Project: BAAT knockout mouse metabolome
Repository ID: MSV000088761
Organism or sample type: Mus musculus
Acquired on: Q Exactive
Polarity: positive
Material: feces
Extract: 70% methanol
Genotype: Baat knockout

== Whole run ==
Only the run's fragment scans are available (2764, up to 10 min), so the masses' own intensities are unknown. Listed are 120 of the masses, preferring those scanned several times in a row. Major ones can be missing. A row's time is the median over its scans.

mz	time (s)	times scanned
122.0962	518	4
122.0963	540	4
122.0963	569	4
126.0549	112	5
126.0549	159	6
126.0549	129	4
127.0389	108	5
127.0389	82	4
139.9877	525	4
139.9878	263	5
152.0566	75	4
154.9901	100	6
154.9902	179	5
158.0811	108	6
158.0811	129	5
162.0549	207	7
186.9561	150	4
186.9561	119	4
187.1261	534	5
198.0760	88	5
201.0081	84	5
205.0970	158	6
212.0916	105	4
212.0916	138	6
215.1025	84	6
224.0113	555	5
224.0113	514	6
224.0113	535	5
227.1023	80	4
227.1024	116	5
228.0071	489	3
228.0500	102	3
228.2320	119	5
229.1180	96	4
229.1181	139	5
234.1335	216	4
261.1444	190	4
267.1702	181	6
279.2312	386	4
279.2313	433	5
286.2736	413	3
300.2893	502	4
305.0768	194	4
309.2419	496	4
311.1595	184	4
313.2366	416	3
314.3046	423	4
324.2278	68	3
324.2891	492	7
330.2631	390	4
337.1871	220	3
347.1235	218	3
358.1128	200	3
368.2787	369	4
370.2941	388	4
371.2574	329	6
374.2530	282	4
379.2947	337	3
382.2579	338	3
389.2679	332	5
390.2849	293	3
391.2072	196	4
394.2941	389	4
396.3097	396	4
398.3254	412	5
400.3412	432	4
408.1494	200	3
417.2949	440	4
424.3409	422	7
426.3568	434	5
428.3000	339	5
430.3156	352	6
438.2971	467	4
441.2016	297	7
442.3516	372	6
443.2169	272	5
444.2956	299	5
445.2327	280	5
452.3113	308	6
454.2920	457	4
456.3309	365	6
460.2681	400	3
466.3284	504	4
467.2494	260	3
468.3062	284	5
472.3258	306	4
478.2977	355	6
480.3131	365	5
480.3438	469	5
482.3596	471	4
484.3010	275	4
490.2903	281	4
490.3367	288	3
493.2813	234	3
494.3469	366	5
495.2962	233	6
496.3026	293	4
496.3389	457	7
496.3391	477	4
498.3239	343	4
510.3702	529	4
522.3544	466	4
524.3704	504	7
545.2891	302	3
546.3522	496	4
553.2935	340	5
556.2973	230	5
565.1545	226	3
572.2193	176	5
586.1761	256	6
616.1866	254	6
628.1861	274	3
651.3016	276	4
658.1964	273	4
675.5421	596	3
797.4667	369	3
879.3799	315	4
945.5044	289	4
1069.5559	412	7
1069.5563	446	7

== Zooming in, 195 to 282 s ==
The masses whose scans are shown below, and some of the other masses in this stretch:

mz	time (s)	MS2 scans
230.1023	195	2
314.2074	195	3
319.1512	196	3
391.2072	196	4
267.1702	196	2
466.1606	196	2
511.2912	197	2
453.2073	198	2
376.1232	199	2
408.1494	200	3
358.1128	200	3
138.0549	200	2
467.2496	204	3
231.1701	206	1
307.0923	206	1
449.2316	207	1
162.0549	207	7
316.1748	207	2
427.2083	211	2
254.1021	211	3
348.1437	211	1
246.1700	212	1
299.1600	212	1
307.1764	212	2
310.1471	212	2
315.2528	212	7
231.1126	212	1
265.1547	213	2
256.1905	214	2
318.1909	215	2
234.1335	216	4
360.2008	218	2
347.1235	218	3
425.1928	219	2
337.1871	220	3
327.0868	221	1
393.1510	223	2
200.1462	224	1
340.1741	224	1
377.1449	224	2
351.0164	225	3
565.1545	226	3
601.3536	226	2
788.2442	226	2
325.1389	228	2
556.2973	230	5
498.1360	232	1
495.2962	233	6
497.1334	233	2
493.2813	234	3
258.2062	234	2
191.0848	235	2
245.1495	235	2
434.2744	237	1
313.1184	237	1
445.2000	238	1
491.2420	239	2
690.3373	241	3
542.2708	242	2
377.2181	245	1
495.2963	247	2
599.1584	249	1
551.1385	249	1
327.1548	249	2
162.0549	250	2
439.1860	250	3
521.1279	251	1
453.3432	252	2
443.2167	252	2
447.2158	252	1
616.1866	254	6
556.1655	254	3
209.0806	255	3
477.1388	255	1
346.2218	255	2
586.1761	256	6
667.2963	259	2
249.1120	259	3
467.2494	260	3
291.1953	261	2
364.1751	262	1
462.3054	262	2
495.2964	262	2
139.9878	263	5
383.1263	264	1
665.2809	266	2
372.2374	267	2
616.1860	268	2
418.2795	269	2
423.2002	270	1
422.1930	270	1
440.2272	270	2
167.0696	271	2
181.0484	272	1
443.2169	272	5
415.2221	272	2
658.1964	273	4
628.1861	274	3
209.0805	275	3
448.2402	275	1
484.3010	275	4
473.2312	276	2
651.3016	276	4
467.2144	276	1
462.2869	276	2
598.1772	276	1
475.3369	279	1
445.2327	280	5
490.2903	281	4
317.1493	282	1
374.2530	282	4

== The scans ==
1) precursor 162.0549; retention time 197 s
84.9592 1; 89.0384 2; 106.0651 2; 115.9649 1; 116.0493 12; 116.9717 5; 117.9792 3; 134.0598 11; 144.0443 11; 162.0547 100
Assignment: C9H8NO2+; most likely C9H7NO2 as [M+H]+. No structure assigned. Confidence 0.95. Likely class: Quinolines and derivatives.
Structure candidates for C9H7NO2 [M+H]+, most likely first: Quinoline-4,8-diol, Oc1ccnc2c(O)cccc12 (0.06); quinoline-2,6-diol, Oc1ccc2nc(O)ccc2c1 (0.05); 1,5-isoquinolinediol, O=c1[nH]ccc2c(O)cccc12 (0.04); 4,6-Dihydroxyquinoline, O=c1cc[nH]c2ccc(O)cc12 (0.04); none of these (0.81)
Annotated peaks: 89.0384 = C7H5+ loss of C2H3NO2; 106.0651 = C7H8N+ loss of C2O2; 116.0493 = C8H6N+ loss of CH2O2; 134.0598 = C8H8NO+ loss of CO; 144.0443 = C9H6NO+ loss of H2O; 162.0547 = C9H8NO2+ (precursor)

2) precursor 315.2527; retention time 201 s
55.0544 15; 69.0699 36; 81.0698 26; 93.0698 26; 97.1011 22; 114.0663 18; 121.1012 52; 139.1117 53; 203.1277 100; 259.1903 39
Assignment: Neutral formula C18H34O4 ([M+H]+); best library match Dibutyl sebacate, SMILES C(CCCCCC(=O)OCCCC)CCC(=O)OCCCC. (Lipids and lipid-like molecules > Fatty Acyls).
Annotated peaks: 55.0544 = C4H7+; 69.0699 = C5H9+; 81.0698 = C6H9+; 93.0698 = C7H9+; 97.1011 = C7H13+; 121.1012 = C9H13+; 139.1117 = C9H15O+ loss of C9H20O3; 203.1277 = C10H19O4+ loss of C8H16; 259.1903 = C14H27O4+ (*OC(=O)CCCCCCCCC(=O)OCCCC)

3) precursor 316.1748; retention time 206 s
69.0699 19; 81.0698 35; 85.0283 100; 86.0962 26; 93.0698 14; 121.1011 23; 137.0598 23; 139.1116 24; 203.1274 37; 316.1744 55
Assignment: Level 3: CAR 8:2;O2 | C15H25NO6 | [M+H]+.
Annotated peaks: 69.0699 = C5H9+; 81.0698 = C6H9+; 85.0283 = C4H5O2+; 86.0962 = C5H12N+; 93.0698 = C7H9+; 121.1011 = C9H13+ loss of C6H13NO6; 137.0598 = C8H9O2+ loss of C7H17NO4; 139.1116 = C9H15O+ loss of C6H11NO5; 203.1274 = C10H19O4+ loss of C5H7NO2; 316.1744 = C15H26NO6+ (precursor)

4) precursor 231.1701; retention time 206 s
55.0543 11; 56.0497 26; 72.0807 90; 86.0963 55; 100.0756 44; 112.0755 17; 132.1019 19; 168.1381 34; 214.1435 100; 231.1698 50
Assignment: C11H23N2O3+; most likely C11H22N2O3 as [M+H]+. No structure assigned. Confidence 0.97.
Structure candidates for C11H22N2O3 [M+H]+, most likely first: Valylleucine, CC(C)CC(NC(=O)C(N)C(C)C)C(=O)O (0.15); ValylIsoleucine, CCC(C)C(NC(=O)C(N)C(C)C)C(=O)O (0.09); none of these (0.76)
Annotated peaks: 55.0543 = C4H7+ loss of C7H16N2O3; 56.0497 = C3H6N+ loss of C8H17NO3; 72.0807 = C4H10N+ loss of C7H13NO3; 86.0963 = C5H12N+ loss of C6H11NO3; 100.0756 = C5H10NO+ loss of C6H13NO2; 112.0755 = C6H10NO+ loss of C5H13NO2; 132.1019 = C6H14NO2+ loss of C5H9NO; 168.1381 = C10H18NO+ loss of CH5NO2; 214.1435 = C11H20NO3+ loss of NH3; 231.1698 = C11H23N2O3+ (precursor)

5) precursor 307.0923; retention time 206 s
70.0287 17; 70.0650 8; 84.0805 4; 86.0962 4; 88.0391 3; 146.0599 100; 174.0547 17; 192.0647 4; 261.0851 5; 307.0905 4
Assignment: [M+H]+ of C14H14N2O6; best candidate, uncertain: 2-oxindole-3-acetyl-aspartic acid, O=C(O)CC(NC(=O)CC1C(=O)Nc2ccccc21)C(=O)O. Confidence 0.66. Likely class: Carboxylic acids and derivatives.
Structure candidates for C14H14N2O6 [M+H]+, most likely first: 2-oxindole-3-acetyl-aspartic acid, O=C(O)CC(NC(=O)CC1C(=O)Nc2ccccc21)C(=O)O (0.66); none of these (0.34)
Annotated peaks: 70.0287 = C3H4NO+; 70.0650 = C4H8N+; 146.0599 = C9H8NO+ loss of C5H7NO5; 174.0547 = C10H8NO2+ loss of C4H7NO4; 307.0905 = C14H15N2O6+ (precursor)

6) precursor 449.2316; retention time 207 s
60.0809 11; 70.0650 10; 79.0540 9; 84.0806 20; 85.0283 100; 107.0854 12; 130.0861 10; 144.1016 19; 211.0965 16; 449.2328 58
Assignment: Fragments with one fitting formula: 144.1016 C7H14NO2+, 130.0861 C6H12NO2+, 107.0854 C8H11+, 85.0283 C4H5O2+, 84.0806 C5H10N+, 79.0540 C6H7+, 70.0650 C4H8N+, 60.0809 C3H10N+. Possible markers: 85.0283 (the acylcarnitine marker), 84.0806 (lysine or pipecolate immonium). Formula candidates: C20H37N2O7S+, score 0.10.

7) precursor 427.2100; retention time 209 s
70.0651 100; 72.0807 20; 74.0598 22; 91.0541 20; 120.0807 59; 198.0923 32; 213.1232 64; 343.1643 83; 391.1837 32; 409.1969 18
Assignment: Fragments with one fitting formula: 120.0807 C8H10N+, 91.0541 C7H7+, 74.0598 C3H8NO+, 72.0807 C4H10N+, 70.0651 C4H8N+. Possible markers: 120.0807 (phenylalanine immonium), 91.0541 (benzyl or tropylium), 70.0651 (proline immonium).

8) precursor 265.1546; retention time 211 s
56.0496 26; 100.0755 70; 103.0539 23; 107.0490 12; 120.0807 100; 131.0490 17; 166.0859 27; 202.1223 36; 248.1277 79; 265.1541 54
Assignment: Composition C14H21N2O3+; not identified further. Confidence 1.00. Likely class: Carboxylic acids and derivatives.
Annotated peaks: 56.0496 = C3H6N+; 100.0755 = C5H10NO+ loss of C9H11NO2; 103.0539 = C8H7+ loss of C6H14N2O3; 107.0490 = C7H7O+ loss of C7H14N2O2; 120.0807 = C8H10N+ loss of C6H11NO3; 131.0490 = C9H7O+ loss of C5H14N2O2; 166.0859 = C9H12NO2+ loss of C5H9NO; 202.1223 = C13H16NO+ loss of CH5NO2; 248.1277 = C14H18NO3+ loss of NH3; 265.1541 = C14H21N2O3+ (precursor)

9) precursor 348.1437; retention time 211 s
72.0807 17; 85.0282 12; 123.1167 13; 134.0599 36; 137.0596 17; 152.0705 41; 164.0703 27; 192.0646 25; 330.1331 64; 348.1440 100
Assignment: Formula only (level 4): C18H21NO6, [M+H]+.
Annotated peaks: 72.0807 = C4H10N+; 85.0282 = C4H5O2+; 123.1167 = C9H15+; 134.0599 = C8H8NO+; 137.0596 = C8H9O2+; 152.0705 = C8H10NO2+ loss of C10H12O4; 164.0703 = C9H10NO2+ loss of C9H12O4; 192.0646 = C10H10NO3+ loss of C8H12O3; 330.1331 = C18H20NO5+ loss of H2O; 348.1440 = C18H22NO6+ (precursor)

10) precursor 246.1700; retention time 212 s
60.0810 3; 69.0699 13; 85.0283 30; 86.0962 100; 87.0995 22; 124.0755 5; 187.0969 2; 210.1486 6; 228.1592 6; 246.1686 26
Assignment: Composition C12H24NO4+; not identified further. Confidence 0.92. Likely class: Carboxylic acids and derivatives.
Annotated peaks: 69.0699 = C5H9+ loss of C7H15NO4; 85.0283 = C4H5O2+ loss of C8H19NO2; 86.0962 = C5H12N+ loss of C7H12O4; 124.0755 = C7H10NO+; 210.1486 = C12H20NO2+ loss of 2 H2O; 228.1592 = C12H22NO3+ loss of H2O; 246.1686 = C12H24NO4+ (precursor)

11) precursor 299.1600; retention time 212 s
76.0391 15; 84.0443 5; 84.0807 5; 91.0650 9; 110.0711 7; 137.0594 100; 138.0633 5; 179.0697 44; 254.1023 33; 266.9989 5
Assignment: Tentative composition C14H23N2O5+. Confidence 0.65.
Annotated peaks: 76.0391 = C2H6NO2+; 84.0443 = C4H6NO+; 84.0807 = C5H10N+; 137.0594 = C8H9O2+ loss of C6H14N2O3; 179.0697 = C10H11O3+ loss of C4H12N2O2; 254.1023 = C12H16NO5+ loss of C2H7N

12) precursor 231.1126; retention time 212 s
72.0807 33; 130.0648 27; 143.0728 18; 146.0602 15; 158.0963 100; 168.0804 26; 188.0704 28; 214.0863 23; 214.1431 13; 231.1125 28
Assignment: Formula C13H14N2O2, ion [M+H]+. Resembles Tetrahydroharman-3-carboxylic acid (CC1NC(C(=O)O)Cc2c1[nH]c1ccccc21) but not peak for peak; possibly an isomer. Compound class: Harmala alkaloids.
Annotated peaks: 130.0648 = C9H8N+ loss of C4H7NO2; 143.0728 = C10H9N+•; 146.0602 = C9H8NO+ loss of C4H7NO; 158.0963 = C11H12N+ loss of C2H3NO2; 168.0804 = C12H10N+ loss of CH5NO2; 188.0704 = C11H10NO2+ loss of C2H5N; 214.0863 = C13H12NO2+ loss of NH3; 231.1125 = C13H15N2O2+ (precursor)

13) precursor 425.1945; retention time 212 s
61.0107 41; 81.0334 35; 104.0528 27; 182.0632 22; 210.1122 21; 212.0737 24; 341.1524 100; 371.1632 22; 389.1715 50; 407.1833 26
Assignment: Mass differences fit H2O to 407.1833, 3 H2O to 371.1632. Fragments with one fitting formula: 81.0334 C5H5O+.

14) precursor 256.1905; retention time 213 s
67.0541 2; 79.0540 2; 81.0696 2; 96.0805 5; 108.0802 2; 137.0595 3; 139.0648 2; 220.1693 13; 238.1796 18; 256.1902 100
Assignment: Composition C14H26NO3+; not identified further. Confidence 1.00.
Annotated peaks: 67.0541 = C5H7+ loss of C9H19NO3; 79.0540 = C6H7+ loss of C8H19NO3; 81.0696 = C6H9+ loss of C8H17NO3; 96.0805 = C6H10N+ loss of C8H16O3; 108.0802 = C7H10N+ loss of C7H16O3; 137.0595 = C8H9O2+; 220.1693 = C14H22NO+ loss of 2 H2O; 238.1796 = C14H24NO2+ loss of H2O; 256.1902 = C14H26NO3+ (precursor)

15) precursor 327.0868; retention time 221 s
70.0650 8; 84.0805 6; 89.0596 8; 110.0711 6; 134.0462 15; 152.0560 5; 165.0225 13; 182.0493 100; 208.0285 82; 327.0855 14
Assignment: C11H15N6O4S+; most likely C11H14N6O4S as [M+H]+. No structure assigned. Confidence 0.74.
Structure candidates for C11H14N6O4S [M+H]+, most likely first: CSc1nc(NC(=O)NC(C(=O)O)C(C)O)c2[nH]cnc2n1 (0.50); none of these (0.50)
Annotated peaks: 70.0650 = C4H8N+; 84.0805 = C5H10N+; 89.0596 = C4H9O2+; 110.0711 = C5H8N3+; 134.0462 = C5H4N5+ loss of C6H11NO4S; 152.0560 = C5H6N5O+ loss of C6H9NO3S; 165.0225 = C6H5N4S+ loss of C5H10N2O4; 182.0493 = C6H8N5S+ loss of C5H7NO4; 208.0285 = C7H6N5OS+ loss of C4H9NO3; 327.0855 = C11H15N6O4S+ (precursor)

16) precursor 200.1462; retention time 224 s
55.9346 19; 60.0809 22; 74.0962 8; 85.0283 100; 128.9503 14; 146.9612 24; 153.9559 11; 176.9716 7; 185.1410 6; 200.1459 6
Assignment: Fragments with one fitting formula: 74.0962 C4H12N+, 60.0809 C3H10N+.

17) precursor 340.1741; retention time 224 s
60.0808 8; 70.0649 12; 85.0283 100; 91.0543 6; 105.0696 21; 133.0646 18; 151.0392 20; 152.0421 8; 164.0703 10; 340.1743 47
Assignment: Tentative composition C17H26NO6+. Confidence 0.57.
Annotated peaks: 60.0808 = C3H10N+; 70.0649 = C4H8N+; 85.0283 = C4H5O2+; 91.0543 = C7H7+; 105.0696 = C8H9+; 133.0646 = C9H9O+; 151.0392 = C8H7O3+ loss of C9H19NO3; 164.0703 = C9H10NO2+ loss of C8H16O4; 340.1743 = C17H26NO6+ (precursor)

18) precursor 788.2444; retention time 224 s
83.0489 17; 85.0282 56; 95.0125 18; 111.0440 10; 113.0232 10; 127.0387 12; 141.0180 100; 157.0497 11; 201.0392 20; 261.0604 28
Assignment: C30H46NO23+; most likely C30H42O23 as [M+NH4]+. No structure assigned. Confidence 0.84.
Annotated peaks: 83.0489 = C5H7O+; 85.0282 = C4H5O2+; 95.0125 = C5H3O2+; 111.0440 = C6H7O2+; 113.0232 = C5H5O3+; 127.0387 = C6H7O3+; 141.0180 = C6H5O4+; 157.0497 = C7H9O4+; 201.0392 = C8H9O6+; 261.0604 = C10H13O8+

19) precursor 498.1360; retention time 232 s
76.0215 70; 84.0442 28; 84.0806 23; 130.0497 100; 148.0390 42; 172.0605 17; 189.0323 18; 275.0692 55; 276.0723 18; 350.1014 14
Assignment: Tentative composition C20H25N4O9S+. What was isolated is the M+1 isotope of that ion. Confidence 0.60.

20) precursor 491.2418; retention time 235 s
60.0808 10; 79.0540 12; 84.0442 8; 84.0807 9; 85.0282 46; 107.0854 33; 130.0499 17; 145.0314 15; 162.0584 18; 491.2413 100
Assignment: Fragments with one fitting formula: 130.0499 C5H8NO3+, 107.0854 C8H11+, 85.0282 C4H5O2+, 84.0807 C5H10N+, 84.0442 C4H6NO+, 79.0540 C6H7+, 60.0808 C3H10N+. Possible markers: 85.0282 (the acylcarnitine marker), 84.0807 (lysine or pipecolate immonium), 84.0442 (glutamate or glutamine fragment). Formula candidates: C22H39N2O8S+, score 0.18.

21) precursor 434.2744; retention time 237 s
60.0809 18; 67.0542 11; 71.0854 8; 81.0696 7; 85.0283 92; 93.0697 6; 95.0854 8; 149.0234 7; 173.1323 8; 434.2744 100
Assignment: Tentative composition C21H40NO8+. Confidence 0.54.
Annotated peaks: 60.0809 = C3H10N+; 67.0542 = C5H7+; 71.0854 = C5H11+; 81.0696 = C6H9+; 85.0283 = C4H5O2+; 93.0697 = C7H9+; 95.0854 = C7H11+; 149.0234 = C8H5O3+; 173.1323 = C13H17+; 434.2744 = C21H40NO8+ (precursor)

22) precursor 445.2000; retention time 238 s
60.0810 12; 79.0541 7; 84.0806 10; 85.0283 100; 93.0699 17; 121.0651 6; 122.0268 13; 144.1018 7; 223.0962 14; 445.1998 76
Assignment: C20H33N2O7S+; most likely C20H32N2O7S as [M+H]+. No structure assigned. Confidence 0.77.
Structure candidates for C20H32N2O7S [M+H]+, most likely first: CC=CC=CC(CC(=O)OC(CC(=O)[O-])C[N+](C)(C)C)SCC(NC(C)=O)C(=O)O (in silico) (0.13); none of these (0.87)
Annotated peaks: 60.0810 = C3H10N+; 79.0541 = C6H7+; 84.0806 = C5H10N+; 85.0283 = C4H5O2+; 93.0699 = C7H9+; 121.0651 = C8H9O+; 122.0268 = C3H8NO2S+; 144.1018 = C7H14NO2+; 223.0962 = C12H15O4+; 445.1998 = C20H33N2O7S+ (precursor)

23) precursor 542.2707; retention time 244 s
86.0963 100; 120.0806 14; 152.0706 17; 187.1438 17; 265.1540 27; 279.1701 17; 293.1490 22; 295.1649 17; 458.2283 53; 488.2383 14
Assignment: C25H40N3O10+; most likely C25H39N3O10 as [M+H]+. No structure assigned. Confidence 0.87. Likely class: Carboxylic acids and derivatives.
Structure candidates for C25H39N3O10 [M+H]+, most likely first: CCC(C)C(NC(=O)C(NCC(=O)C(O)C(O)C(O)CO)C(C)O)C(=O)NC(Cc1ccccc1)C(=O)O (in silico) (0.17); none of these (0.83)
Annotated peaks: 86.0963 = C5H12N+; 120.0806 = C8H10N+; 152.0706 = C8H10NO2+; 187.1438 = C9H19N2O2+; 265.1540 = C14H21N2O3+; 279.1701 = C15H23N2O3+; 293.1490 = C15H21N2O4+; 295.1649 = C15H23N2O4+; 458.2283 = C24H32N3O6+; 488.2383 = C25H34N3O7+ loss of 3 H2O

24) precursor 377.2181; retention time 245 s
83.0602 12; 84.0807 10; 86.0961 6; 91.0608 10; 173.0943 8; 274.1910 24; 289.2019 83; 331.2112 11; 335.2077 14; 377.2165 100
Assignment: Tentative composition C19H29N4O4+. This ion alone may not settle the call. Confidence 0.63.
Annotated peaks: 83.0602 = C4H7N2+; 84.0807 = C5H10N+; 86.0961 = C5H12N+; 274.1910 = C16H24N3O+ loss of C3H5NO3; 289.2019 = C16H25N4O+ loss of C3H4O3; 331.2112 = C18H27N4O2+ loss of CH2O2; 335.2077 = C17H27N4O3+ loss of C2H2O; 377.2165 = C19H29N4O4+ (precursor)

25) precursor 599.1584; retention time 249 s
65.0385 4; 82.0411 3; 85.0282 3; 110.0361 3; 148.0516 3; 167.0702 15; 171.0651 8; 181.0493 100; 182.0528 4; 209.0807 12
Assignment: Tentative composition C26H31O16+. Confidence 0.53.
Annotated peaks: 167.0702 = C9H11O3+; 171.0651 = C8H11O4+; 181.0493 = C9H9O4+; 209.0807 = C11H13O4+

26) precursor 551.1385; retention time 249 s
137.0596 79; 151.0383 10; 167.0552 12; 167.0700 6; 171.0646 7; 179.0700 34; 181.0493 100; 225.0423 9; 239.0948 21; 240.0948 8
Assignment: C25H27O14+; most likely C25H26O14 as [M+H]+. No structure assigned. Confidence 0.81.
Annotated peaks: 137.0596 = C8H9O2+; 151.0383 = C8H7O3+; 167.0552 = C5H11O6+; 167.0700 = C9H11O3+; 171.0646 = C8H11O4+; 179.0700 = C10H11O3+; 181.0493 = C9H9O4+

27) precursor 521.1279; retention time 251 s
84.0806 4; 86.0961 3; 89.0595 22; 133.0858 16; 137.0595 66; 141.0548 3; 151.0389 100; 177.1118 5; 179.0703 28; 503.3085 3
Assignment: Tentative composition C24H25O13+. Confidence 0.60.
Annotated peaks: 89.0595 = C4H9O2+; 133.0858 = C6H13O3+; 137.0595 = C8H9O2+; 151.0389 = C8H7O3+; 177.1118 = C8H17O4+; 179.0703 = C10H11O3+

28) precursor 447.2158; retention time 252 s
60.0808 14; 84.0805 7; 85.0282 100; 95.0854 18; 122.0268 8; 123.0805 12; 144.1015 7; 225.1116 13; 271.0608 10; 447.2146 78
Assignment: Fragments with one fitting formula: 144.1015 C7H14NO2+, 123.0805 C8H11O+, 95.0854 C7H11+, 85.0282 C4H5O2+, 84.0805 C5H10N+, 60.0808 C3H10N+. Possible markers: 85.0282 (the acylcarnitine marker). Formula candidates: C20H35N2O7S+, score 0.33.

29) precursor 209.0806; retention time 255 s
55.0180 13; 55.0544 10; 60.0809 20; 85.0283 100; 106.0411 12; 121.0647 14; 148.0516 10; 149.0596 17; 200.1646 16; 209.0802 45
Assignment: Mass differences fit C2H4O2 to 149.0596. Fragments with one fitting formula: 121.0647 C8H9O+, 85.0283 C4H5O2+, 60.0809 C3H10N+, 55.0544 C4H7+, 55.0180 C3H3O+. Possible markers: 85.0283 (the acylcarnitine marker).

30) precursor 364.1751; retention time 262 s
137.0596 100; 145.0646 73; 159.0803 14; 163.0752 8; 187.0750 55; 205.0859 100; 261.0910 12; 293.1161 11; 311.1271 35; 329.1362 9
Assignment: Composition C19H26NO6+; not identified further. Confidence 1.00.
Annotated peaks: 137.0596 = C8H9O2+; 145.0646 = C10H9O+; 159.0803 = C11H11O+; 163.0752 = C10H11O2+; 187.0750 = C12H11O2+ loss of C7H15NO4; 205.0859 = C12H13O3+ loss of C7H13NO3; 261.0910 = C18H13O2+; 293.1161 = C19H17O3+; 311.1271 = C19H19O4+ loss of 2 H2O + NH3

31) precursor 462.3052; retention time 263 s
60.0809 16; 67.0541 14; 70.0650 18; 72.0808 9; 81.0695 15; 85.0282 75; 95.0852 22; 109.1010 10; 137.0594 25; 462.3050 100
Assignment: C23H44NO8+; most likely C23H43NO8 as [M+H]+. No structure assigned. Confidence 0.86. Likely class: Fatty Acyls.
Annotated peaks: 60.0809 = C3H10N+; 67.0541 = C5H7+; 70.0650 = C4H8N+; 72.0808 = C4H10N+; 81.0695 = C6H9+; 85.0282 = C4H5O2+; 95.0852 = C7H11+; 109.1010 = C8H13+; 137.0594 = C8H9O2+; 462.3050 = C23H44NO8+ (precursor)

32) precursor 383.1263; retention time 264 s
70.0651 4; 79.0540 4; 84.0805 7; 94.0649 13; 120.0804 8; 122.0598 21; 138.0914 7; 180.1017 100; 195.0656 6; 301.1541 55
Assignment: Formula candidates: C17H23N2O6S+, score 0.74. If right, neutral C17H22N2O6S, [M+H]+. Under C17H23N2O6S+: peaks explained: 301.1541 C17H21N2O3+, 195.0656 C10H11O4+, 180.1017 C10H14NO2+, 138.0914 C8H12NO+, 122.0598 C7H8NO+, 120.0804 C8H10N+, 94.0649 C6H8N+, 84.0805 C5H10N+, 70.0651 C4H8N+.

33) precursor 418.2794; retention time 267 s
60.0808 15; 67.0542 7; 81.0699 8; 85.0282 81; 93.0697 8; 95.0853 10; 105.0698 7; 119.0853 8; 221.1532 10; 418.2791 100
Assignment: C21H40NO7+; most likely C21H39NO7 as [M+H]+. No structure assigned. Confidence 0.98. Likely class: Fatty Acyls.
Annotated peaks: 60.0808 = C3H10N+; 67.0542 = C5H7+; 81.0699 = C6H9+; 85.0282 = C4H5O2+; 93.0697 = C7H9+; 95.0853 = C7H11+; 105.0698 = C8H9+; 119.0853 = C9H11+; 221.1532 = C14H21O2+; 418.2791 = C21H40NO7+ (precursor)

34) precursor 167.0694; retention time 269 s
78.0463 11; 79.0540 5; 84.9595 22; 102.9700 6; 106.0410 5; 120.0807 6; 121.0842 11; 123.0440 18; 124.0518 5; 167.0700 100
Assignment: Fragments with one fitting formula: 123.0440 C7H7O2+, 79.0540 C6H7+.

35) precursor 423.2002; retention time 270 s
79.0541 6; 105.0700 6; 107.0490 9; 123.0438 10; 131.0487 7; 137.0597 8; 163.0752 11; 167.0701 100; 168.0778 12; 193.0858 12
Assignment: [M+H]+ of C22H30O8; best candidate, uncertain: 5,5'-Dimethoxysecoisolariciresinol, COc1cc(CC(CO)C(CO)Cc2cc(OC)c(O)c(OC)c2)cc(OC)c1O. Confidence 0.52.
Structure candidates for C22H30O8 [M+H]+, most likely first: 5,5'-Dimethoxysecoisolariciresinol, COc1cc(CC(CO)C(CO)Cc2cc(OC)c(O)c(OC)c2)cc(OC)c1O (0.52); COc1cc(CC(O)C(O)CC(O)CCc2cc(OC)c(O)c(OC)c2)ccc1O (0.04); none of these (0.44)
Annotated peaks: 79.0541 = C6H7+; 105.0700 = C8H9+; 107.0490 = C7H7O+; 123.0438 = C7H7O2+; 131.0487 = C9H7O+; 137.0597 = C8H9O2+; 163.0752 = C10H11O2+; 167.0701 = C9H11O3+; 168.0778 = C9H12O3+•; 193.0858 = C11H13O3+

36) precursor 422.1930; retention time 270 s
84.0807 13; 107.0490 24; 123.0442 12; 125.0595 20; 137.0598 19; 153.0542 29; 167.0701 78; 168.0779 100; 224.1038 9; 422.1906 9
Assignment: Fragments with one fitting formula: 153.0542 C8H9O3+, 137.0598 C8H9O2+, 125.0595 C7H9O2+, 123.0442 C7H7O2+, 107.0490 C7H7O+, 84.0807 C5H10N+. Formula candidates: C18H33NO8P+, score 0.22; C23H29NNaO5+, score 0.10.

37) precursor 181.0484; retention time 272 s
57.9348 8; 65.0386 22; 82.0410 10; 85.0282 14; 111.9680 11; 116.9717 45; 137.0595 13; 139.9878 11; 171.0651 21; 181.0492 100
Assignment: C9H9O4+; most likely C9H8O4 as [M+H]+. No structure assigned. Confidence 0.79.
Annotated peaks: 65.0386 = C5H5+ loss of C4H4O4; 85.0282 = C4H5O2+ loss of C5H4O2; 137.0595 = C8H9O2+ loss of CO2; 181.0492 = C9H9O4+ (precursor)

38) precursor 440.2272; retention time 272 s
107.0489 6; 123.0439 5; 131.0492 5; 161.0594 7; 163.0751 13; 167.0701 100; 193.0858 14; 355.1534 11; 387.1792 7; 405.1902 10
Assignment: Comes out with scan 35, and the two masses fit one molecule, C22H30O8, as [M+H]+ there and [M+NH4]+ here. [M+NH4]+ of C22H30O8; best candidate, uncertain: 5,5'-Dimethoxysecoisolariciresinol, COc1cc(CC(CO)C(CO)Cc2cc(OC)c(O)c(OC)c2)cc(OC)c1O. Confidence 0.53. Likely class: Dibenzylbutane lignans.
Structure candidates for C22H30O8 [M+NH4]+, most likely first: 5,5'-Dimethoxysecoisolariciresinol, COc1cc(CC(CO)C(CO)Cc2cc(OC)c(O)c(OC)c2)cc(OC)c1O (0.53); none of these (0.47)
Annotated peaks: 107.0489 = C7H7O+; 123.0439 = C7H7O2+; 131.0492 = C9H7O+; 161.0594 = C10H9O2+; 163.0751 = C10H11O2+; 167.0701 = C9H11O3+; 193.0858 = C11H13O3+; 355.1534 = C21H23O5+; 387.1792 = C22H27O6+ loss of 2 H2O + NH3; 405.1902 = C22H29O7+ loss of H2O + NH3

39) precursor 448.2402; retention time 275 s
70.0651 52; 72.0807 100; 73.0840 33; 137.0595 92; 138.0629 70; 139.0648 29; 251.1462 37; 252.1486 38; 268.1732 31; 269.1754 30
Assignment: Fragments with one fitting formula: 72.0807 C4H10N+, 70.0651 C4H8N+. Possible markers: 70.0651 (proline immonium).

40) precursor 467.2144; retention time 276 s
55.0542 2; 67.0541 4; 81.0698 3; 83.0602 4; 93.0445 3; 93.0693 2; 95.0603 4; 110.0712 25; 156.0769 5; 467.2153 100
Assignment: Composition C24H32N2NaO6+; not identified further. This ion alone may not settle the call.

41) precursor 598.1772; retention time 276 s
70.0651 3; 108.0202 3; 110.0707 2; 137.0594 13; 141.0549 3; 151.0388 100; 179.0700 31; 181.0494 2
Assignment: Tentative composition C26H32NO15+. Confidence 0.74.
Annotated peaks: 137.0594 = C8H9O2+; 151.0388 = C8H7O3+; 179.0700 = C10H11O3+

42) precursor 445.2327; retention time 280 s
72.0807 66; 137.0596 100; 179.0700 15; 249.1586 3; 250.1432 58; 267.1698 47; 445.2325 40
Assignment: [M+H]+ of C24H32N2O6; best candidate, uncertain: JBIR-94, COc1cc(CCC(=O)NCCCCNC(=O)CCc2ccc(O)c(OC)c2)ccc1O. Confidence 0.69.
Structure candidates for C24H32N2O6 [M+H]+, most likely first: JBIR-94, COc1cc(CCC(=O)NCCCCNC(=O)CCc2ccc(O)c(OC)c2)ccc1O (0.69); none of these (0.31)
Annotated peaks: 72.0807 = C4H10N+; 137.0596 = C8H9O2+; 179.0700 = C10H11O3+; 250.1432 = C14H20NO3+ loss of C10H13NO3; 267.1698 = C14H23N2O3+ loss of C10H10O3; 445.2325 = C24H33N2O6+ (precursor)

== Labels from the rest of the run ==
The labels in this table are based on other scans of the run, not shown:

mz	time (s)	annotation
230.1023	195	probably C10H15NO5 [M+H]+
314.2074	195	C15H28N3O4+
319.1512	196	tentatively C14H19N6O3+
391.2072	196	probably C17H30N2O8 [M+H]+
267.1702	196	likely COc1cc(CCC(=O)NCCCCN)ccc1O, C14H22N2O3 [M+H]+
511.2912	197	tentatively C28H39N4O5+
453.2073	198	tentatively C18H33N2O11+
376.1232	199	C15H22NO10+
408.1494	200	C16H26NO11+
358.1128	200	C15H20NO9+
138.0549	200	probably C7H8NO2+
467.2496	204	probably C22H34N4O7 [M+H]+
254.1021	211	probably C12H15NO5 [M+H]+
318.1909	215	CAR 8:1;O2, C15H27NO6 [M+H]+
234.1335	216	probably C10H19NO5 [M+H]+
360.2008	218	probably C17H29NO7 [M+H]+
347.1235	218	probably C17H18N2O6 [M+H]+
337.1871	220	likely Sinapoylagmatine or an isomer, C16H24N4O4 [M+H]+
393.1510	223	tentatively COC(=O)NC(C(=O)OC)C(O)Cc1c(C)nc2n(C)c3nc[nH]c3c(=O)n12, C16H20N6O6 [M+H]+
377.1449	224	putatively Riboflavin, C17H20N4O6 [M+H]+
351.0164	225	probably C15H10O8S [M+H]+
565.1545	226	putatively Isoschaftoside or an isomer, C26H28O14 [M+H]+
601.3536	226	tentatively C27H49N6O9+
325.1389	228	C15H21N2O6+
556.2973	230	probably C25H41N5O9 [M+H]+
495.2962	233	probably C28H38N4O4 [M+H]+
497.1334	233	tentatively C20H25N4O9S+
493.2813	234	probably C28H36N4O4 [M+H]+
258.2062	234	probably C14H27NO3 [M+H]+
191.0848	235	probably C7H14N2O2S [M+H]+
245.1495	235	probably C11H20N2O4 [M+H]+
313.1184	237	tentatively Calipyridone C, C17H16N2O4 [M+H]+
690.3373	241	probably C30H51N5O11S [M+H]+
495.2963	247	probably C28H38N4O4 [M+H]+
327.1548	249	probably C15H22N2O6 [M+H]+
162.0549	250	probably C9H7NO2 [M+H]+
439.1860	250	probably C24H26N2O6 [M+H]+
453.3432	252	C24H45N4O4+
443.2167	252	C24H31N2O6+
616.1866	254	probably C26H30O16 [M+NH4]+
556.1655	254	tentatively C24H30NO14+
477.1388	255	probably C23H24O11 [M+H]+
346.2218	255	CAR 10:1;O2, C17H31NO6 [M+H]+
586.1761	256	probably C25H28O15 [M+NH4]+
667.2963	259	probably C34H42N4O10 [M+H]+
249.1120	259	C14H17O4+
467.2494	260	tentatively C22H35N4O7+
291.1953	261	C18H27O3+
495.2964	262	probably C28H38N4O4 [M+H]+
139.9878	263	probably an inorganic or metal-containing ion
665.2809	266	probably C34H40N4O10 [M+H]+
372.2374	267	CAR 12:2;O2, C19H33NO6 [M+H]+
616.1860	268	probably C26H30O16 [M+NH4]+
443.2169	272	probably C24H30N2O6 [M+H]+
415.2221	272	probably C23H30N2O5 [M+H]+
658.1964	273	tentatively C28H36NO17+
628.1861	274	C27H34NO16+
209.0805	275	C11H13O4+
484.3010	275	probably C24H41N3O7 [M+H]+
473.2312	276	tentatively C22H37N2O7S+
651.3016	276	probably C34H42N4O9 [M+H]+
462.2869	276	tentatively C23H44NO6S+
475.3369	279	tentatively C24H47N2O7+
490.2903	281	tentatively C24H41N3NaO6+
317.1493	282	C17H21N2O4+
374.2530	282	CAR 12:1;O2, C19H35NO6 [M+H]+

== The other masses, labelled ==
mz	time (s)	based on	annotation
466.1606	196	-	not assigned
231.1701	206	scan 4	probably C11H22N2O3 [M+H]+
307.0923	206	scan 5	tentatively 2-oxindole-3-acetyl-aspartic acid, C14H14N2O6 [M+H]+
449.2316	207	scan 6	not assigned
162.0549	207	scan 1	probably C9H7NO2 [M+H]+
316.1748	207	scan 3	CAR 8:2;O2, C15H25NO6 [M+H]+
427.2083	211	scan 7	not assigned
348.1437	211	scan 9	probably C18H21NO6 [M+H]+
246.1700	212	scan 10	C12H24NO4+
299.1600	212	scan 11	tentatively C14H23N2O5+
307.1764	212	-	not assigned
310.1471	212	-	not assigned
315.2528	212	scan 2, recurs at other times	putatively Dibutyl sebacate, C18H34O4 [M+H]+, usually a lab contaminant (perhaps background, or a peak's tail)
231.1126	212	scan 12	tentatively Tetrahydroharman-3-carboxylic acid or an isomer, C13H14N2O2 [M+H]+
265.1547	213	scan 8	C14H21N2O3+
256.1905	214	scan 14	C14H26NO3+
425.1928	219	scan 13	not assigned
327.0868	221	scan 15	probably C11H14N6O4S [M+H]+
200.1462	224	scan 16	not assigned
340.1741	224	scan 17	tentatively C17H26NO6+
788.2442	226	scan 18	probably C30H42O23 [M+NH4]+
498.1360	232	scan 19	perhaps an isotope peak of C20H25N4O9S+
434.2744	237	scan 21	tentatively C21H40NO8+
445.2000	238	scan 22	probably C20H32N2O7S [M+H]+
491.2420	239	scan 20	not assigned
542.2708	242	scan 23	probably C25H39N3O10 [M+H]+
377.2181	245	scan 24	tentatively C19H29N4O4+
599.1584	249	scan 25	tentatively C26H31O16+
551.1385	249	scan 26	probably C25H26O14 [M+H]+
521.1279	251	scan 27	tentatively C24H25O13+
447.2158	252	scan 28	not assigned
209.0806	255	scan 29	not assigned
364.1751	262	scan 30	C19H26NO6+
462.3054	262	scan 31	probably C23H43NO8 [M+H]+
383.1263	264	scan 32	not assigned
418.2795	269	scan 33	probably C21H39NO7 [M+H]+
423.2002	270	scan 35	tentatively 5,5'-Dimethoxysecoisolariciresinol, C22H30O8 [M+H]+
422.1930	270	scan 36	not assigned
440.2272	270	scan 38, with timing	probably [M+NH4]+ of the molecule that gives 423.2002 (tentatively 5,5'-Dimethoxysecoisolariciresinol)
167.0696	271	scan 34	not assigned
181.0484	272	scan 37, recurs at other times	probably C9H8O4 [M+H]+ (perhaps background, or a peak's tail)
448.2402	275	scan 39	not assigned
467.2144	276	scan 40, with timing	probably [M+Na]+ of the molecule that gives 445.2327 (tentatively JBIR-94)
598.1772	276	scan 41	tentatively C26H32NO15+
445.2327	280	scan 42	tentatively JBIR-94, C24H32N2O6 [M+H]+

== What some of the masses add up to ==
- At 270 s, 2 masses probably come from one molecule, tentatively 5,5'-Dimethoxysecoisolariciresinol (C22H30O8): 423.2002 [M+H]+ and 440.2272 [M+NH4]+.
- At 280 s, 2 masses probably come from one molecule, tentatively JBIR-94 (C24H32N2O6): 445.2327 [M+H]+ and 467.2144 [M+Na]+.